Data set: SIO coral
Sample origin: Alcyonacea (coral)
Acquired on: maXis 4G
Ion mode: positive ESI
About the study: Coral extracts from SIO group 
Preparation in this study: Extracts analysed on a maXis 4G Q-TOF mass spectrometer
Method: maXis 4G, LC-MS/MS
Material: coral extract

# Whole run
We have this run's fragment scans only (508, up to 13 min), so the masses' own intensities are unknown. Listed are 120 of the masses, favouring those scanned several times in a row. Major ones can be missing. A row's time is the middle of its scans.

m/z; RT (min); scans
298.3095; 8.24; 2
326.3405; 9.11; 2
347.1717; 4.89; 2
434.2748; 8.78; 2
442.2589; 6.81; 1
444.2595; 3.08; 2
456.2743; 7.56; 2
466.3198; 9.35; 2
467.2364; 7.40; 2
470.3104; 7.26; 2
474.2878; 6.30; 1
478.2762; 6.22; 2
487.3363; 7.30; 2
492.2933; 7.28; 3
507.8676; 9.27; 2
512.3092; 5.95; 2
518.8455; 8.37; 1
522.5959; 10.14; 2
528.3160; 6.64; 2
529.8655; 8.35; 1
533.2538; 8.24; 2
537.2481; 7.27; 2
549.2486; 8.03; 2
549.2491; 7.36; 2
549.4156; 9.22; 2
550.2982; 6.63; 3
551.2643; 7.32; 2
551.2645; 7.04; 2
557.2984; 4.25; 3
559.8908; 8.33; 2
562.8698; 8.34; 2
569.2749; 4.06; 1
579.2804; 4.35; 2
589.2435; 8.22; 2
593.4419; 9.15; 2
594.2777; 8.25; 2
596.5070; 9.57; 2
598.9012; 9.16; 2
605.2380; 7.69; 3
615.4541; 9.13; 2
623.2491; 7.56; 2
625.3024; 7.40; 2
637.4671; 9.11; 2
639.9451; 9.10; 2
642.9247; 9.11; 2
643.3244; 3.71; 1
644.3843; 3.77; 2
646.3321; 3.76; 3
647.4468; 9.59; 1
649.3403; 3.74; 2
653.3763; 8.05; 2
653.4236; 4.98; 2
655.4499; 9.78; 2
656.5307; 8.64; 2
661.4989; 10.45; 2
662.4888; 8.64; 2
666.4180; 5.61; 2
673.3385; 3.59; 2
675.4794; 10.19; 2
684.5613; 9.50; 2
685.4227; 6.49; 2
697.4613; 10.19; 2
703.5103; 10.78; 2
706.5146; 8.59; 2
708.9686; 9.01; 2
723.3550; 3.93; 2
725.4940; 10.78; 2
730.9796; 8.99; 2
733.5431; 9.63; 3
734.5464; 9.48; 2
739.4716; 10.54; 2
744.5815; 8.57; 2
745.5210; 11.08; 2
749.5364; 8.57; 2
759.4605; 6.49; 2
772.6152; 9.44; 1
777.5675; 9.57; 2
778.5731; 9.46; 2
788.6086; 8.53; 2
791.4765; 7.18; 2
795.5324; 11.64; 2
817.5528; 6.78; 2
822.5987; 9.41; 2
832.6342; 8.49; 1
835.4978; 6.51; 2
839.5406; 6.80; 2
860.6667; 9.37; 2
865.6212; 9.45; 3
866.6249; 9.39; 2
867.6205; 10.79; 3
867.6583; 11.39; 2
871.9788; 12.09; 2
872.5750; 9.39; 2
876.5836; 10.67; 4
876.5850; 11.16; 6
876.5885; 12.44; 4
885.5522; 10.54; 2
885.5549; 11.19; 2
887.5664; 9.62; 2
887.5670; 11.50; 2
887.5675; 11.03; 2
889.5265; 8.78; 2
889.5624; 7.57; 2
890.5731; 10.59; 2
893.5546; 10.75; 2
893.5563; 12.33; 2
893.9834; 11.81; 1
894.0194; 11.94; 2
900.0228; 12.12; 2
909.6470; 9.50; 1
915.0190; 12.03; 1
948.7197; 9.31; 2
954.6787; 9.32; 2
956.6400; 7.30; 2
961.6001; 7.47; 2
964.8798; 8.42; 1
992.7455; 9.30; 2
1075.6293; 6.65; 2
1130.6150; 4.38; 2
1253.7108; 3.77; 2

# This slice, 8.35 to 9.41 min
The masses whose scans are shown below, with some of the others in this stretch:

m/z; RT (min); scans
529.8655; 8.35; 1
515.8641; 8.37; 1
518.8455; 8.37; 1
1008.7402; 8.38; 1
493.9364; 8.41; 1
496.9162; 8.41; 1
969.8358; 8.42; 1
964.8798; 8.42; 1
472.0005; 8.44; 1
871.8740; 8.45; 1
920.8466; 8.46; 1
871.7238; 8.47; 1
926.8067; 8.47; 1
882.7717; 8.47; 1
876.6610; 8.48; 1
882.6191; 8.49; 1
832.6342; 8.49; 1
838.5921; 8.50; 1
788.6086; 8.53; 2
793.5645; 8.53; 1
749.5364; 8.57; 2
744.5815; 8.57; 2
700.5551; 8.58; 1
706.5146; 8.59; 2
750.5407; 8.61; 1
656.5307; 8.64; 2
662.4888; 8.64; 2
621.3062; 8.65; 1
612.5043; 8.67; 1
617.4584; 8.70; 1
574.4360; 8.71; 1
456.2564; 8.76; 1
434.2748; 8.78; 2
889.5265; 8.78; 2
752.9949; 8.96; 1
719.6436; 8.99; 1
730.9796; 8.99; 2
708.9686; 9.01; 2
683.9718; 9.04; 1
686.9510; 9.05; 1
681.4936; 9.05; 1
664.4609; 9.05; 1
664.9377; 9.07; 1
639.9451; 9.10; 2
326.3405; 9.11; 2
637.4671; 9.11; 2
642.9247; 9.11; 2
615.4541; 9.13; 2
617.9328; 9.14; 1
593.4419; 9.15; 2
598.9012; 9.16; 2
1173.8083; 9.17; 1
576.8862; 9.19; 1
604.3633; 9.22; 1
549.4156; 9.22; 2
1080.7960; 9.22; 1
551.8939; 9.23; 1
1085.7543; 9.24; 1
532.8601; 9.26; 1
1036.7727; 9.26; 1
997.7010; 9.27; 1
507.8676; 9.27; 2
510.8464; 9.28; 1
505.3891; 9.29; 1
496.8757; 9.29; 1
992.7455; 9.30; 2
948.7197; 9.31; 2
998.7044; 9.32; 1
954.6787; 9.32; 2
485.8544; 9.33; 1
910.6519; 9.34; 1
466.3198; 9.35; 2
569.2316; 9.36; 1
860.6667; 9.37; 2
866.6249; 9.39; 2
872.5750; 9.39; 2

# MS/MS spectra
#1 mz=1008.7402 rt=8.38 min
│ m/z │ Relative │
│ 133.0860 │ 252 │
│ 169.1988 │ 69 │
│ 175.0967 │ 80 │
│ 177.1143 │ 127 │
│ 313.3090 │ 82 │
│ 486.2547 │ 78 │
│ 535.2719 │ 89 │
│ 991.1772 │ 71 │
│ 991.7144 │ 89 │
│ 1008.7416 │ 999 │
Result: Mass differences fit NH3 to 991.7144. Small ions: 133.0860 C6H13O3+. Possible markers: 133.0860 (polyethylene glycol unit). Formula: undetermined. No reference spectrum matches.

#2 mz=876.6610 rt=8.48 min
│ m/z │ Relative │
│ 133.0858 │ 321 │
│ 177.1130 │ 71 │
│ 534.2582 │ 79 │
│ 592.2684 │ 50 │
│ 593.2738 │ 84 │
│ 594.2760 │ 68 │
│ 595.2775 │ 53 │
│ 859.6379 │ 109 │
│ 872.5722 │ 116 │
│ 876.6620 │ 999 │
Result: Small ions: 133.0858 C6H13O3+. Possible markers: 133.0858 (polyethylene glycol unit). Formula: undetermined. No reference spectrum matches.

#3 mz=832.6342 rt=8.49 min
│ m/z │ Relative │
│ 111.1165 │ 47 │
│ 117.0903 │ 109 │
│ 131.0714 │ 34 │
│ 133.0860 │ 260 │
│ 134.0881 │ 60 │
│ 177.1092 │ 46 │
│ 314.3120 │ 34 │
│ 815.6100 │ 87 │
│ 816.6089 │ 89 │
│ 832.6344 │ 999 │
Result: Small ions: 133.0860 C6H13O3+, 111.1165 C8H15+. Possible markers: 133.0860 (polyethylene glycol unit). Formula: undetermined. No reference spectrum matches.

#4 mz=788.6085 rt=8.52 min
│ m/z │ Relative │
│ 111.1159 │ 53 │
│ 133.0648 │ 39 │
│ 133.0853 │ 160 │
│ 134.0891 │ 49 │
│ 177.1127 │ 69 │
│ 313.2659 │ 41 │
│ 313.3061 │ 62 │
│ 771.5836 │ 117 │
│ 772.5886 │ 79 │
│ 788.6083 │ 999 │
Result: Ion formula probably C40H86NO13+.

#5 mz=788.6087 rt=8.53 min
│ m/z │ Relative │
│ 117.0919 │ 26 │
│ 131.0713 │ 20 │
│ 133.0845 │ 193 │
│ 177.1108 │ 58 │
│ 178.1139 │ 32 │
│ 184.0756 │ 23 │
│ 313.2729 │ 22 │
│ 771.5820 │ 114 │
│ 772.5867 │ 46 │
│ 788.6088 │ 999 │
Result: Ion C40H86NO13+, likely [M+NH4]+ of C40H82O13; structure open. This scan alone may not settle the call.
Peaks:
133.0845 C6H13O3+
177.1108 C8H17O4+
184.0756 C12H10NO+
313.2729 C19H37O3+
771.5820 C40H83O13+ (loss of NH3)
788.6088 C40H86NO13+ precursor
Candidates for C40H82O13 [M+NH4]+, with the chance of each:
CCCCCCCCCCCCCCCCOCCOCCOCCOCCOCCOCCOCCOCCOCCOCCOCCOCCO 0.13
not listed 0.87

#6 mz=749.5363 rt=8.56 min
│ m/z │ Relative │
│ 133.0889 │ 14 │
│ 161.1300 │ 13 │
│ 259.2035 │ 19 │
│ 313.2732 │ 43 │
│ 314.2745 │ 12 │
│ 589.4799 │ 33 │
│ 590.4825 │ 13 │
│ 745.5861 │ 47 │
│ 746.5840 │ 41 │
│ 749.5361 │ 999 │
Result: Composition C38H78NaO12+; not identified further. This ion alone may not settle the call.

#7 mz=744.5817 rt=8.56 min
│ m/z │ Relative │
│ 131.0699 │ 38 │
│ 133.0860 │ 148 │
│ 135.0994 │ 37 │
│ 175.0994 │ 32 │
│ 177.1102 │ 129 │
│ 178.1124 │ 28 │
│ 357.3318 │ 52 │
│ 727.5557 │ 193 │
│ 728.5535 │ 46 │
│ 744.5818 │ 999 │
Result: [M+NH4]+ of C38H78O12; a weak lead is CCCCCCCCCCCCCCCCOCCOCCOCCOCCOCCOCCOCCOCCOCCOCCOCCO or something close to it.
Peaks:
131.0699 C6H11O3+
133.0860 C6H13O3+
175.0994 C11H13NO+•
727.5557 C38H79O12+ (loss of NH3)
744.5818 C38H82NO12+ precursor
Candidates for C38H78O12 [M+NH4]+, with the chance of each:
CCCCCCCCCCCCCCCCOCCOCCOCCOCCOCCOCCOCCOCCOCCOCCOCCO 0.43
not listed 0.57

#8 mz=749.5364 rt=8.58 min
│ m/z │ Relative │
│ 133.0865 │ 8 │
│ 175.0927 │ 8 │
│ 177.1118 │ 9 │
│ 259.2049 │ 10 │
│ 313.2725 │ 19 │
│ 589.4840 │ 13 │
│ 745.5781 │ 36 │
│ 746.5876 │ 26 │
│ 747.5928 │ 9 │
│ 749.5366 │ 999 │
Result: Comes out with scan 7, and together they fit one molecule, C38H78O12, as [M+NH4]+ there and [M+Na]+ here. So this ion is probably C38H78NaO12+.

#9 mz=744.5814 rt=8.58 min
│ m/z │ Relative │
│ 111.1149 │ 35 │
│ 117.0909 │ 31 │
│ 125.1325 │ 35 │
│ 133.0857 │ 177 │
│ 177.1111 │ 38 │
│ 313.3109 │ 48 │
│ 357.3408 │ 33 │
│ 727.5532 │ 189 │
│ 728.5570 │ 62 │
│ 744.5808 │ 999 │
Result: Ion C38H82NO12+, likely [M+NH4]+ of C38H78O12; structure open. Likely class: Organooxygen compounds.
Peaks:
117.0909 C6H13O2+
125.1325 C9H17+
133.0857 C6H13O3+
177.1111 C8H17O4+
727.5532 C38H79O12+ (loss of NH3)
744.5808 C38H82NO12+ precursor
Candidates for C38H78O12 [M+NH4]+, with the chance of each:
CCCCCCCCCCCCCCCCOCCOCCOCCOCCOCCOCCOCCOCCOCCOCCOCCO 0.49
not listed 0.51

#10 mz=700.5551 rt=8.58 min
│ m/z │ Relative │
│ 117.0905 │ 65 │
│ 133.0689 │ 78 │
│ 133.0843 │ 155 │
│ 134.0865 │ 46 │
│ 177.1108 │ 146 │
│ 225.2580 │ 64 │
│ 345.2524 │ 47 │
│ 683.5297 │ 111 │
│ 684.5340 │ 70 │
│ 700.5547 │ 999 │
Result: Composition C36H78NO11+; not identified further.
Peaks:
117.0905 C6H13O2+
177.1108 C8H17O4+
225.2580 C16H33+
683.5297 C36H75O11+ (loss of NH3)
700.5547 C36H78NO11+ precursor

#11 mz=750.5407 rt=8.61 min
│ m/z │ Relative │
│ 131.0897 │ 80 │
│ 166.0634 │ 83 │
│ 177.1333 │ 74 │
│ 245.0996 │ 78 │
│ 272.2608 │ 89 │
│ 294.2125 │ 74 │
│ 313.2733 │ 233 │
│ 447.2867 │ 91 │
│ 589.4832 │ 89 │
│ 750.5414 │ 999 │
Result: Ion C43H77NO7P+, likely [M+H]+ of C43H76NO7P; structure open. Likely class: Glycerophospholipids.
Peaks:
313.2733 C19H37O3+
447.2867 C23H44O6P+
750.5414 C43H77NO7P+ precursor

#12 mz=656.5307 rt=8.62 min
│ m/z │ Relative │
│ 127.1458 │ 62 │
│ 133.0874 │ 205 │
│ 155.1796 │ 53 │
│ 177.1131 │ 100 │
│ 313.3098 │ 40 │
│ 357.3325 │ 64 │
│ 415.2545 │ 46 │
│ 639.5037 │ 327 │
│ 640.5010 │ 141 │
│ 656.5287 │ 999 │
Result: Ion formula probably C34H74NO10+. This scan alone may not settle the call.
Peaks:
155.1796 C11H23+
313.3098 C20H41O2+
415.2545 C18H39O10+
639.5037 C34H71O10+ (loss of NH3)
656.5287 C34H74NO10+ precursor

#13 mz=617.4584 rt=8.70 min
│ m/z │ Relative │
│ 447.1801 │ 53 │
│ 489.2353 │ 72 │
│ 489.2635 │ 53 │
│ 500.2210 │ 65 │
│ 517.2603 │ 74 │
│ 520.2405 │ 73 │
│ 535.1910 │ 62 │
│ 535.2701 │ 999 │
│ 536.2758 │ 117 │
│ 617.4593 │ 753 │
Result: Ion formula probably C32H66NaO9+. This ion alone may not settle the call. Some main peaks are unassigned, so the spectrum may be mixed.

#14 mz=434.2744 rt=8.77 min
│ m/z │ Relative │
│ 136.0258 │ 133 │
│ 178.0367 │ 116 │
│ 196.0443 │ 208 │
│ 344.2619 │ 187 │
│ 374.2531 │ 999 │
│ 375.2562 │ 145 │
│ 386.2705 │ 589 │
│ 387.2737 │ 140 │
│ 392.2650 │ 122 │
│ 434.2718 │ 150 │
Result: Mass differences fit CH4S to 386.2705, C2H4O2 to 374.2531. Formula: undetermined. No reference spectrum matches.

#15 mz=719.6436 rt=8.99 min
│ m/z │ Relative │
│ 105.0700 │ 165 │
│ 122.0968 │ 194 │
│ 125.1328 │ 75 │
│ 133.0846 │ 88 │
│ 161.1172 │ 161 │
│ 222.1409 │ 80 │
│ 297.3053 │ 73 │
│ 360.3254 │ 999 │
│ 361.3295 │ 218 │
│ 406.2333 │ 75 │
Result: Ion formula probably C48H83N2O2+. This ion alone may not settle the call.
Peaks:
105.0700 C8H9+
122.0968 C8H12N+
125.1328 C9H17+
360.3254 C24H42NO+

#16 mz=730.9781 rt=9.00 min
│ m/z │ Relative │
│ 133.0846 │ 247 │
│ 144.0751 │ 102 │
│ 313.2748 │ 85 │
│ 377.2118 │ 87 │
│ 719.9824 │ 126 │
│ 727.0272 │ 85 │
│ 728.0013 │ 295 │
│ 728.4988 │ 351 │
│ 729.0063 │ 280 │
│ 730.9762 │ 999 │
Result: Formula: undetermined. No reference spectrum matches.

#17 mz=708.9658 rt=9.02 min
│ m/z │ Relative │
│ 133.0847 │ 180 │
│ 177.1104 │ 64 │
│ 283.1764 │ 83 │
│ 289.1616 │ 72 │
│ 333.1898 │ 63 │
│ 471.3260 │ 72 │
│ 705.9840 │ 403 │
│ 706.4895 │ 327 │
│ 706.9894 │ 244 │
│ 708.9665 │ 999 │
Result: Formula: undetermined. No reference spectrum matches.

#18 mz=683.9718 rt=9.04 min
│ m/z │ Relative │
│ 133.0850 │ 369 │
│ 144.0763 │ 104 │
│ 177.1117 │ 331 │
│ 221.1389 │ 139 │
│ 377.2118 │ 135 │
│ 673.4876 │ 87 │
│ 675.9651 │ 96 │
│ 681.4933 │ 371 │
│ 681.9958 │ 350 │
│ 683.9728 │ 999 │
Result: Small ions: 144.0763 C5H10N3O2+. Formula: undetermined. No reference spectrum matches.

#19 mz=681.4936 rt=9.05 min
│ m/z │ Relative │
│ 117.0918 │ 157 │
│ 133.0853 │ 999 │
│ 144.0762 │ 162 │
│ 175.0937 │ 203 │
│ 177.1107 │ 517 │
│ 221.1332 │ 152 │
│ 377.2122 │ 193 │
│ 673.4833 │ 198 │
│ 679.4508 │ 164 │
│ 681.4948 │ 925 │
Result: Small ions: 144.0762 C5H10N3O2+. Formula: undetermined. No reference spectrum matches.

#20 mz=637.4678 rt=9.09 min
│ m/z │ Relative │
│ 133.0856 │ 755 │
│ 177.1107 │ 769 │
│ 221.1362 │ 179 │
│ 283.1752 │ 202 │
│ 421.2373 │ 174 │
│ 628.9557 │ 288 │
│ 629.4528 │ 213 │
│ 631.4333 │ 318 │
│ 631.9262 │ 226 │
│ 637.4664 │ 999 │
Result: Small ions: 133.0856 C6H13O3+. Possible markers: 133.0856 (polyethylene glycol unit). Formula: undetermined. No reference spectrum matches.

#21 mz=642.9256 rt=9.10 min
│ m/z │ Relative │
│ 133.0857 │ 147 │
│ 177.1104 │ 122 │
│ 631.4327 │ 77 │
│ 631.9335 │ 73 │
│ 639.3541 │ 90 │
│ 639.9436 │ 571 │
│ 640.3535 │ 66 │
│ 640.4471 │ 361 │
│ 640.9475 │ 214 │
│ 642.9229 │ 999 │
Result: Small ions: 133.0857 C6H13O3+. Possible markers: 133.0857 (polyethylene glycol unit). Formula: undetermined. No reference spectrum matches.

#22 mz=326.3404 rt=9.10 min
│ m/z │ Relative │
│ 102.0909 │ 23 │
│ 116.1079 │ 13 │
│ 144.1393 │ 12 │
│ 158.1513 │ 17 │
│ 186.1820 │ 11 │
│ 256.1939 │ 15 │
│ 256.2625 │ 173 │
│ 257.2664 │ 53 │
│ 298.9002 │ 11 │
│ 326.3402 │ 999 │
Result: [M+H]+ of C21H43NO; probably amylamine-C16:0, CCCCCCCCCCCCCCCC(=O)NCCCCC or a near isomer. This scan alone may not settle the call.
Peaks:
102.0909 C5H12NO+
256.2625 C16H34NO+ (loss of C5H10)
326.3402 C21H44NO+ precursor
Candidates for C21H43NO [M+H]+, with the chance of each:
amylamine-C16:0, CCCCCCCCCCCCCCCC(=O)NCCCCC 0.25
N-dodecylnonanamide, CCCCCCCCCCCCNC(=O)CCCCCCCC 0.05
N-(3-methylbutyl)hexadecanamide, CCCCCCCCCCCCCCCC(=O)NCCC(C)C 0.03
not listed 0.67

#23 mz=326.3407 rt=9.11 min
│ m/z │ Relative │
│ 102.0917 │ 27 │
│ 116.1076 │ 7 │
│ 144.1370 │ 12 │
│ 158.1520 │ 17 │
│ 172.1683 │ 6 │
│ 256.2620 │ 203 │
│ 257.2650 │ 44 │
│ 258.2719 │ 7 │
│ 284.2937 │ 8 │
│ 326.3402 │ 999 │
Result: Ion C21H44NO+, likely [M+H]+ of C21H43NO; structure open.
Peaks:
102.0917 C5H12NO+
144.1370 C8H18NO+
256.2620 C16H34NO+ (loss of C5H10)
326.3402 C21H44NO+ precursor
Candidates for C21H43NO [M+H]+, with the chance of each:
amylamine-C16:0, CCCCCCCCCCCCCCCC(=O)NCCCCC 0.16
N-(3-methylbutyl)hexadecanamide, CCCCCCCCCCCCCCCC(=O)NCCC(C)C 0.10
CCCCCCCCCCCCCCCC(=O)NCC(C)CC (in silico) 0.06
not listed 0.68

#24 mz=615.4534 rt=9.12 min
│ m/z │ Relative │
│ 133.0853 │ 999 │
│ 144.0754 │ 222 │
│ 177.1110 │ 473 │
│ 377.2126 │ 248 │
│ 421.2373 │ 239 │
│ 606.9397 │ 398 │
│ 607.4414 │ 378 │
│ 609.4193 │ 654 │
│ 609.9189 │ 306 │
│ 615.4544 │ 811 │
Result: Small ions: 144.0754 C5H10N3O2+. Formula: undetermined. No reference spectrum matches.

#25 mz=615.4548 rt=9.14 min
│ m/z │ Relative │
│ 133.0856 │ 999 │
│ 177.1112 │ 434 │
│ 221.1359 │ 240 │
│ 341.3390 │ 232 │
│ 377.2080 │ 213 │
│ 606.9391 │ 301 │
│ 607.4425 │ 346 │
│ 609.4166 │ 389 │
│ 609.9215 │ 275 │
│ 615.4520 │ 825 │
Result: Small ions: 133.0856 C6H13O3+. Possible markers: 133.0856 (polyethylene glycol unit). Formula: undetermined. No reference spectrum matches.

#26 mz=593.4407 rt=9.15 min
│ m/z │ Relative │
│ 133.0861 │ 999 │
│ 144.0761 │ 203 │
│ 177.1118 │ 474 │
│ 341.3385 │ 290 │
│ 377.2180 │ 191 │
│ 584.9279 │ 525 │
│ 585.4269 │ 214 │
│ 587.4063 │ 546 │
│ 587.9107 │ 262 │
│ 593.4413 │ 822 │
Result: Ion formula probably C35H61O7+.

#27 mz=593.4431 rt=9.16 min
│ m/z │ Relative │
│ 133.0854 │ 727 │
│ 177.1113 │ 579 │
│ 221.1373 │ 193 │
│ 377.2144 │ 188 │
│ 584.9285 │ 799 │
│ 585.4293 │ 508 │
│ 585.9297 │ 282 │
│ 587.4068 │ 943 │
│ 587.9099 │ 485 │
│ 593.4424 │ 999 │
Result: Ion formula probably C35H61O7+. This scan alone may not settle the call. Some main peaks are unassigned, so the spectrum may be mixed.

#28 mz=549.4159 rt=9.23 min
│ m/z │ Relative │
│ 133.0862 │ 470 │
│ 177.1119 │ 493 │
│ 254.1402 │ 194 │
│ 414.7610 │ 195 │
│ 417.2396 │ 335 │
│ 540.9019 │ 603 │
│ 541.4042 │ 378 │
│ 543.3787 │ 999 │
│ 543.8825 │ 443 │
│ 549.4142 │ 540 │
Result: Small ions: 133.0862 C6H13O3+. Possible markers: 133.0862 (polyethylene glycol unit). Formula: undetermined. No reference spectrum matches.

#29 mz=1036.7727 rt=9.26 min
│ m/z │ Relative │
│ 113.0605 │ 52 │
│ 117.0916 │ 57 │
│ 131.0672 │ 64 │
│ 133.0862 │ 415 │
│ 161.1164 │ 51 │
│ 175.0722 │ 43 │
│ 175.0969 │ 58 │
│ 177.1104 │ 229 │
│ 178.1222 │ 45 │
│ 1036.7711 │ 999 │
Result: Ion C52H110NO18+, likely [M+NH4]+ of C52H106O18; structure open. This scan alone may not settle the call.
Peaks:
117.0916 C6H13O2+
133.0862 C6H13O3+
161.1164 C8H17O3+
175.0969 C8H15O4+
178.1222 C11H16NO+
1036.7711 C52H110NO18+ precursor
Candidates for C52H106O18 [M+NH4]+, with the chance of each:
CCCCCCCCCCCCCCCCCCOCCOCCOCCOCCOCCOCCOCCOCCOCCOCCOCCOCCOCCOCCOCCOCCOCCO 0.35
not listed 0.65

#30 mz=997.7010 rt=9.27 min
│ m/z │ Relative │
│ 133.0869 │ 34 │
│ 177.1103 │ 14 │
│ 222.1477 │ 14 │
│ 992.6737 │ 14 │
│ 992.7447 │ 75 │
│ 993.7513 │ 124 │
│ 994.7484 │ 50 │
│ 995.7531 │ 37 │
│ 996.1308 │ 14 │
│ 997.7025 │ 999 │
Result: Ion formula probably C50H102NaO17+. This ion alone may not settle the call.

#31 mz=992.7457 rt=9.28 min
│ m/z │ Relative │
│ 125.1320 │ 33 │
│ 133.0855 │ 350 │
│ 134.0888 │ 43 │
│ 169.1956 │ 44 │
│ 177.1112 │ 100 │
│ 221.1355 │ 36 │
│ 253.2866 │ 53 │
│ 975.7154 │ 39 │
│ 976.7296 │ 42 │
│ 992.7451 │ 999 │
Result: [M+NH4]+ of C50H102O17; a weak lead is CCCCCCCCCCCCCCCCCCOCCOCCOCCOCCOCCOCCOCCOCCOCCOCCOCCOCCOCCOCCOCCOCCO or something close to it. This scan alone may not settle the call.
Peaks:
125.1320 C9H17+
133.0855 C6H13O3+
177.1112 C8H17O4+
975.7154 C50H103O17+ (loss of NH3)
992.7451 C50H106NO17+ precursor
Candidates for C50H102O17 [M+NH4]+, with the chance of each:
CCCCCCCCCCCCCCCCCCOCCOCCOCCOCCOCCOCCOCCOCCOCCOCCOCCOCCOCCOCCOCCOCCO 0.36
CC(C)CCCCCCCCCCCCCCCOCCOCCOCCOCCOCCOCCOCCOCCOCCOCCOCCOCCOCCOCCOCCOCCO 0.04
not listed 0.60

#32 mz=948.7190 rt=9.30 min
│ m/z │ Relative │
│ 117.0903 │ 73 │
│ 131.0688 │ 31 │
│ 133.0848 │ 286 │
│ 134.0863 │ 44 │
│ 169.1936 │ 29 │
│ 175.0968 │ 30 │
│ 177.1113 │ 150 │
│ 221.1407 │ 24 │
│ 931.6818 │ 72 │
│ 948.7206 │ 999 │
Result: Ion formula probably C48H102NO16+.
Peaks:
117.0903 C6H13O2+
131.0688 C6H11O3+
133.0848 C6H13O3+
169.1936 C12H25+
175.0968 C8H15O4+
177.1113 C8H17O4+
948.7206 C48H102NO16+ precursor
Candidates for C48H98O16 [M+NH4]+, with the chance of each:
CCCCCCCCCCCCCCCCCCOCCOCCOCCOCCOCCOCCOCCOCCOCCOCCOCCOCCOCCOCCOCCO 0.25
not listed 0.75

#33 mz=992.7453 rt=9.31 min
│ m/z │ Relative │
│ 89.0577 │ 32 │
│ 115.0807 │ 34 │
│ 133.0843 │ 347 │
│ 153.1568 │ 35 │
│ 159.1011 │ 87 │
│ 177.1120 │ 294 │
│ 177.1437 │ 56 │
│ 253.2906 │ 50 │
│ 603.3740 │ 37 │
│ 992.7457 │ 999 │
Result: Composition C50H106NO17+; not identified further. This scan alone may not settle the call.

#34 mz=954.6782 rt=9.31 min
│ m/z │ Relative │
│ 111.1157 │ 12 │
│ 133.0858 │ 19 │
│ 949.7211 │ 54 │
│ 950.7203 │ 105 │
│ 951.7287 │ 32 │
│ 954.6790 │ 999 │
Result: Small ions: 133.0858 C6H13O3+, 111.1157 C8H15+. Possible markers: 133.0858 (polyethylene glycol unit). Formula: undetermined. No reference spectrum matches.

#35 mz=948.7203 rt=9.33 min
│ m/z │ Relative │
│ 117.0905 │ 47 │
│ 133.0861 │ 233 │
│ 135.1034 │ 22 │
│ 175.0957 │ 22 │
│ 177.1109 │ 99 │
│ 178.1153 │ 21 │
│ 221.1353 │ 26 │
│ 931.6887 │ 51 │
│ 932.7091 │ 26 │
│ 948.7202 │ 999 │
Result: Ion formula probably C48H102NO16+.
Peaks:
117.0905 C6H13O2+
133.0861 C6H13O3+
175.0957 C8H15O4+
177.1109 C8H17O4+
931.6887 C48H99O16+ (loss of NH3)
948.7202 C48H102NO16+ precursor
Candidates for C48H98O16 [M+NH4]+, with the chance of each:
CCCCCCCCCCCCCCCCCCOCCOCCOCCOCCOCCOCCOCCOCCOCCOCCOCCOCCOCCOCCOCCO 0.25
not listed 0.75

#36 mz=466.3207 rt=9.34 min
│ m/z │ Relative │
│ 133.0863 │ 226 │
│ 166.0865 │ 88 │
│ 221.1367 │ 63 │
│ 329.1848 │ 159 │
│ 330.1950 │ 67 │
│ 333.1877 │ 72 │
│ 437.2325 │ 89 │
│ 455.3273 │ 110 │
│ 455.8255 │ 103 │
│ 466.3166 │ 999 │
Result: Small ions: 166.0865 C9H12NO2+, 133.0863 C6H13O3+. Possible markers: 133.0863 (polyethylene glycol unit). Formula: undetermined. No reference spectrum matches.

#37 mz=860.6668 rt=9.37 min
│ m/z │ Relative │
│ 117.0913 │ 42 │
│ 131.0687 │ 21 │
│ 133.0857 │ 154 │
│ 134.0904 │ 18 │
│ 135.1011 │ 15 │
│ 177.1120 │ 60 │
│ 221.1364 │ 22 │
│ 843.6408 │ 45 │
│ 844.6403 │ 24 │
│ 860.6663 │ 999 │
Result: Ion C44H94NO14+, likely [M+NH4]+ of C44H90O14; structure open.
Peaks:
117.0913 C6H13O2+
133.0857 C6H13O3+
135.1011 C6H15O3+
177.1120 C8H17O4+
221.1364 C10H21O5+
843.6408 C44H91O14+ (loss of NH3)
Candidates for C44H90O14 [M+NH4]+, with the chance of each:
CCCCCCCCCCCCCCCCCCOCCOCCOCCOCCOCCOCCOCCOCCOCCOCCOCCOCCOCCO 0.33
not listed 0.67

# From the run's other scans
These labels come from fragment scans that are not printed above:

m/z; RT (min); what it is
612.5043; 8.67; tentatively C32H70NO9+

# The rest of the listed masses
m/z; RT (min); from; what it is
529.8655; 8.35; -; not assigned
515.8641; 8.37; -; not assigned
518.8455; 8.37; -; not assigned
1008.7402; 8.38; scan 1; not assigned
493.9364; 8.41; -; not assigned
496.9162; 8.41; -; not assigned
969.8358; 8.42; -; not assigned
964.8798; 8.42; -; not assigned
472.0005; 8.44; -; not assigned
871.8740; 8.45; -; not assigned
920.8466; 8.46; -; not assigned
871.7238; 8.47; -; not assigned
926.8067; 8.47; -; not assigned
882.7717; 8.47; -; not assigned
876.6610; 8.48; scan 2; not assigned
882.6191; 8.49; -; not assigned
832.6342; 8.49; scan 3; not assigned
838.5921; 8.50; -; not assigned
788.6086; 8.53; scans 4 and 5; probably C40H82O13 [M+NH4]+
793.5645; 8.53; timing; probably [M+Na]+ of the molecule that gives 788.6086 (C40H82O13)
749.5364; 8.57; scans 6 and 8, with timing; probably [M+Na]+ of the molecule that gives 744.5815 (C38H78O12), usually a lab contaminant
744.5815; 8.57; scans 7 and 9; tentatively CCCCCCCCCCCCCCCCOCCOCCOCCOCCOCCOCCOCCOCCOCCOCCOCCO or an isomer, C38H78O12 [M+NH4]+, usually a lab contaminant
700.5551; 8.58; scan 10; C36H78NO11+
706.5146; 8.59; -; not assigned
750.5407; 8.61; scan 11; probably C43H76NO7P [M+H]+
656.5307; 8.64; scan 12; tentatively C34H74NO10+
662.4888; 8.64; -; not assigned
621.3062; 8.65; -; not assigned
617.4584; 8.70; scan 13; tentatively C32H66NaO9+ (the spectrum may be mixed)
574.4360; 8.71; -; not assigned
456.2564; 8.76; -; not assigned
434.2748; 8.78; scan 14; not assigned
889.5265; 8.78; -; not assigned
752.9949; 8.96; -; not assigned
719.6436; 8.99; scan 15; tentatively C48H83N2O2+
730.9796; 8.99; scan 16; not assigned
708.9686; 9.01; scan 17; not assigned
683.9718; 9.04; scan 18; not assigned
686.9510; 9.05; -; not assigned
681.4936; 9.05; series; probably an ethoxylated polymer, one of a series with steps of C2H4O
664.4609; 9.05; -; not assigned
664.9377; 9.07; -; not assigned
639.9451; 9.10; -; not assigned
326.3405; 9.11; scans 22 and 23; likely amylamine-C16:0 or an isomer, C21H43NO [M+H]+, usually a lab contaminant
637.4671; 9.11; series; probably an ethoxylated polymer, one of a series with steps of C2H4O
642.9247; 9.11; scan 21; not assigned
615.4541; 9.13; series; probably an ethoxylated polymer, one of a series with steps of C2H4O
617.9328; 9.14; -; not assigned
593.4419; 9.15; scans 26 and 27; tentatively C35H61O7+, in a PEG-type series, so probably a contaminant
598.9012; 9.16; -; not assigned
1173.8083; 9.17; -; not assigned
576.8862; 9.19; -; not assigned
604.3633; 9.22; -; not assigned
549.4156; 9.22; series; probably an ethoxylated polymer, one of a series with steps of C2H4O
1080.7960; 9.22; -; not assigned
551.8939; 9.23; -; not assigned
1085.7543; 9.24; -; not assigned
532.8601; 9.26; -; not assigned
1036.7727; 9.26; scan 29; probably C52H106O18 [M+NH4]+
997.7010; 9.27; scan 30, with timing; probably [M+Na]+ of the molecule that gives 992.7455 (C50H102O17), usually a lab contaminant
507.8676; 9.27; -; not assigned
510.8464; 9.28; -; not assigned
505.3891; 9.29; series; probably an ethoxylated polymer, one of a series with steps of C2H4O
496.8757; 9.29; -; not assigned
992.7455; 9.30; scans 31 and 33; tentatively CCCCCCCCCCCCCCCCCCOCCOCCOCCOCCOCCOCCOCCOCCOCCOCCOCCOCCOCCOCCOCCOCCO or an isomer, C50H102O17 [M+NH4]+, usually a lab contaminant
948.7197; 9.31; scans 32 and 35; tentatively C48H102NO16+
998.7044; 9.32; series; probably an ethoxylated polymer, one of a series with steps of C2H4O
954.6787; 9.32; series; probably an ethoxylated polymer, one of a series with steps of C2H4O
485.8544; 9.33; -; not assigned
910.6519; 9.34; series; probably an ethoxylated polymer, one of a series with steps of C2H4O
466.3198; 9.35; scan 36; not assigned
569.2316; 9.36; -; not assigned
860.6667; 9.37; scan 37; probably C44H90O14 [M+NH4]+
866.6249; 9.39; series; probably an ethoxylated polymer, one of a series with steps of C2H4O
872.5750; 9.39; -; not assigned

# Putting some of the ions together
- At 8.53 min, 2 masses probably come from one molecule, C40H82O13: 788.6086 [M+NH4]+ and 793.5645 [M+Na]+.
- At 8.57 min, 2 masses probably come from one molecule, tentatively CCCCCCCCCCCCCCCCOCCOCCOCCOCCOCCOCCOCCOCCOCCOCCOCCO or an isomer (C38H78O12), usually a lab contaminant: 744.5815 [M+NH4]+ and 749.5364 [M+Na]+.
- At 9.30 min, 2 masses probably come from one molecule, tentatively CCCCCCCCCCCCCCCCCCOCCOCCOCCOCCOCCOCCOCCOCCOCCOCCOCCOCCOCCOCCOCCOCCO or an isomer (C50H102O17), usually a lab contaminant: 992.7455 [M+NH4]+ and 997.7010 [M+Na]+.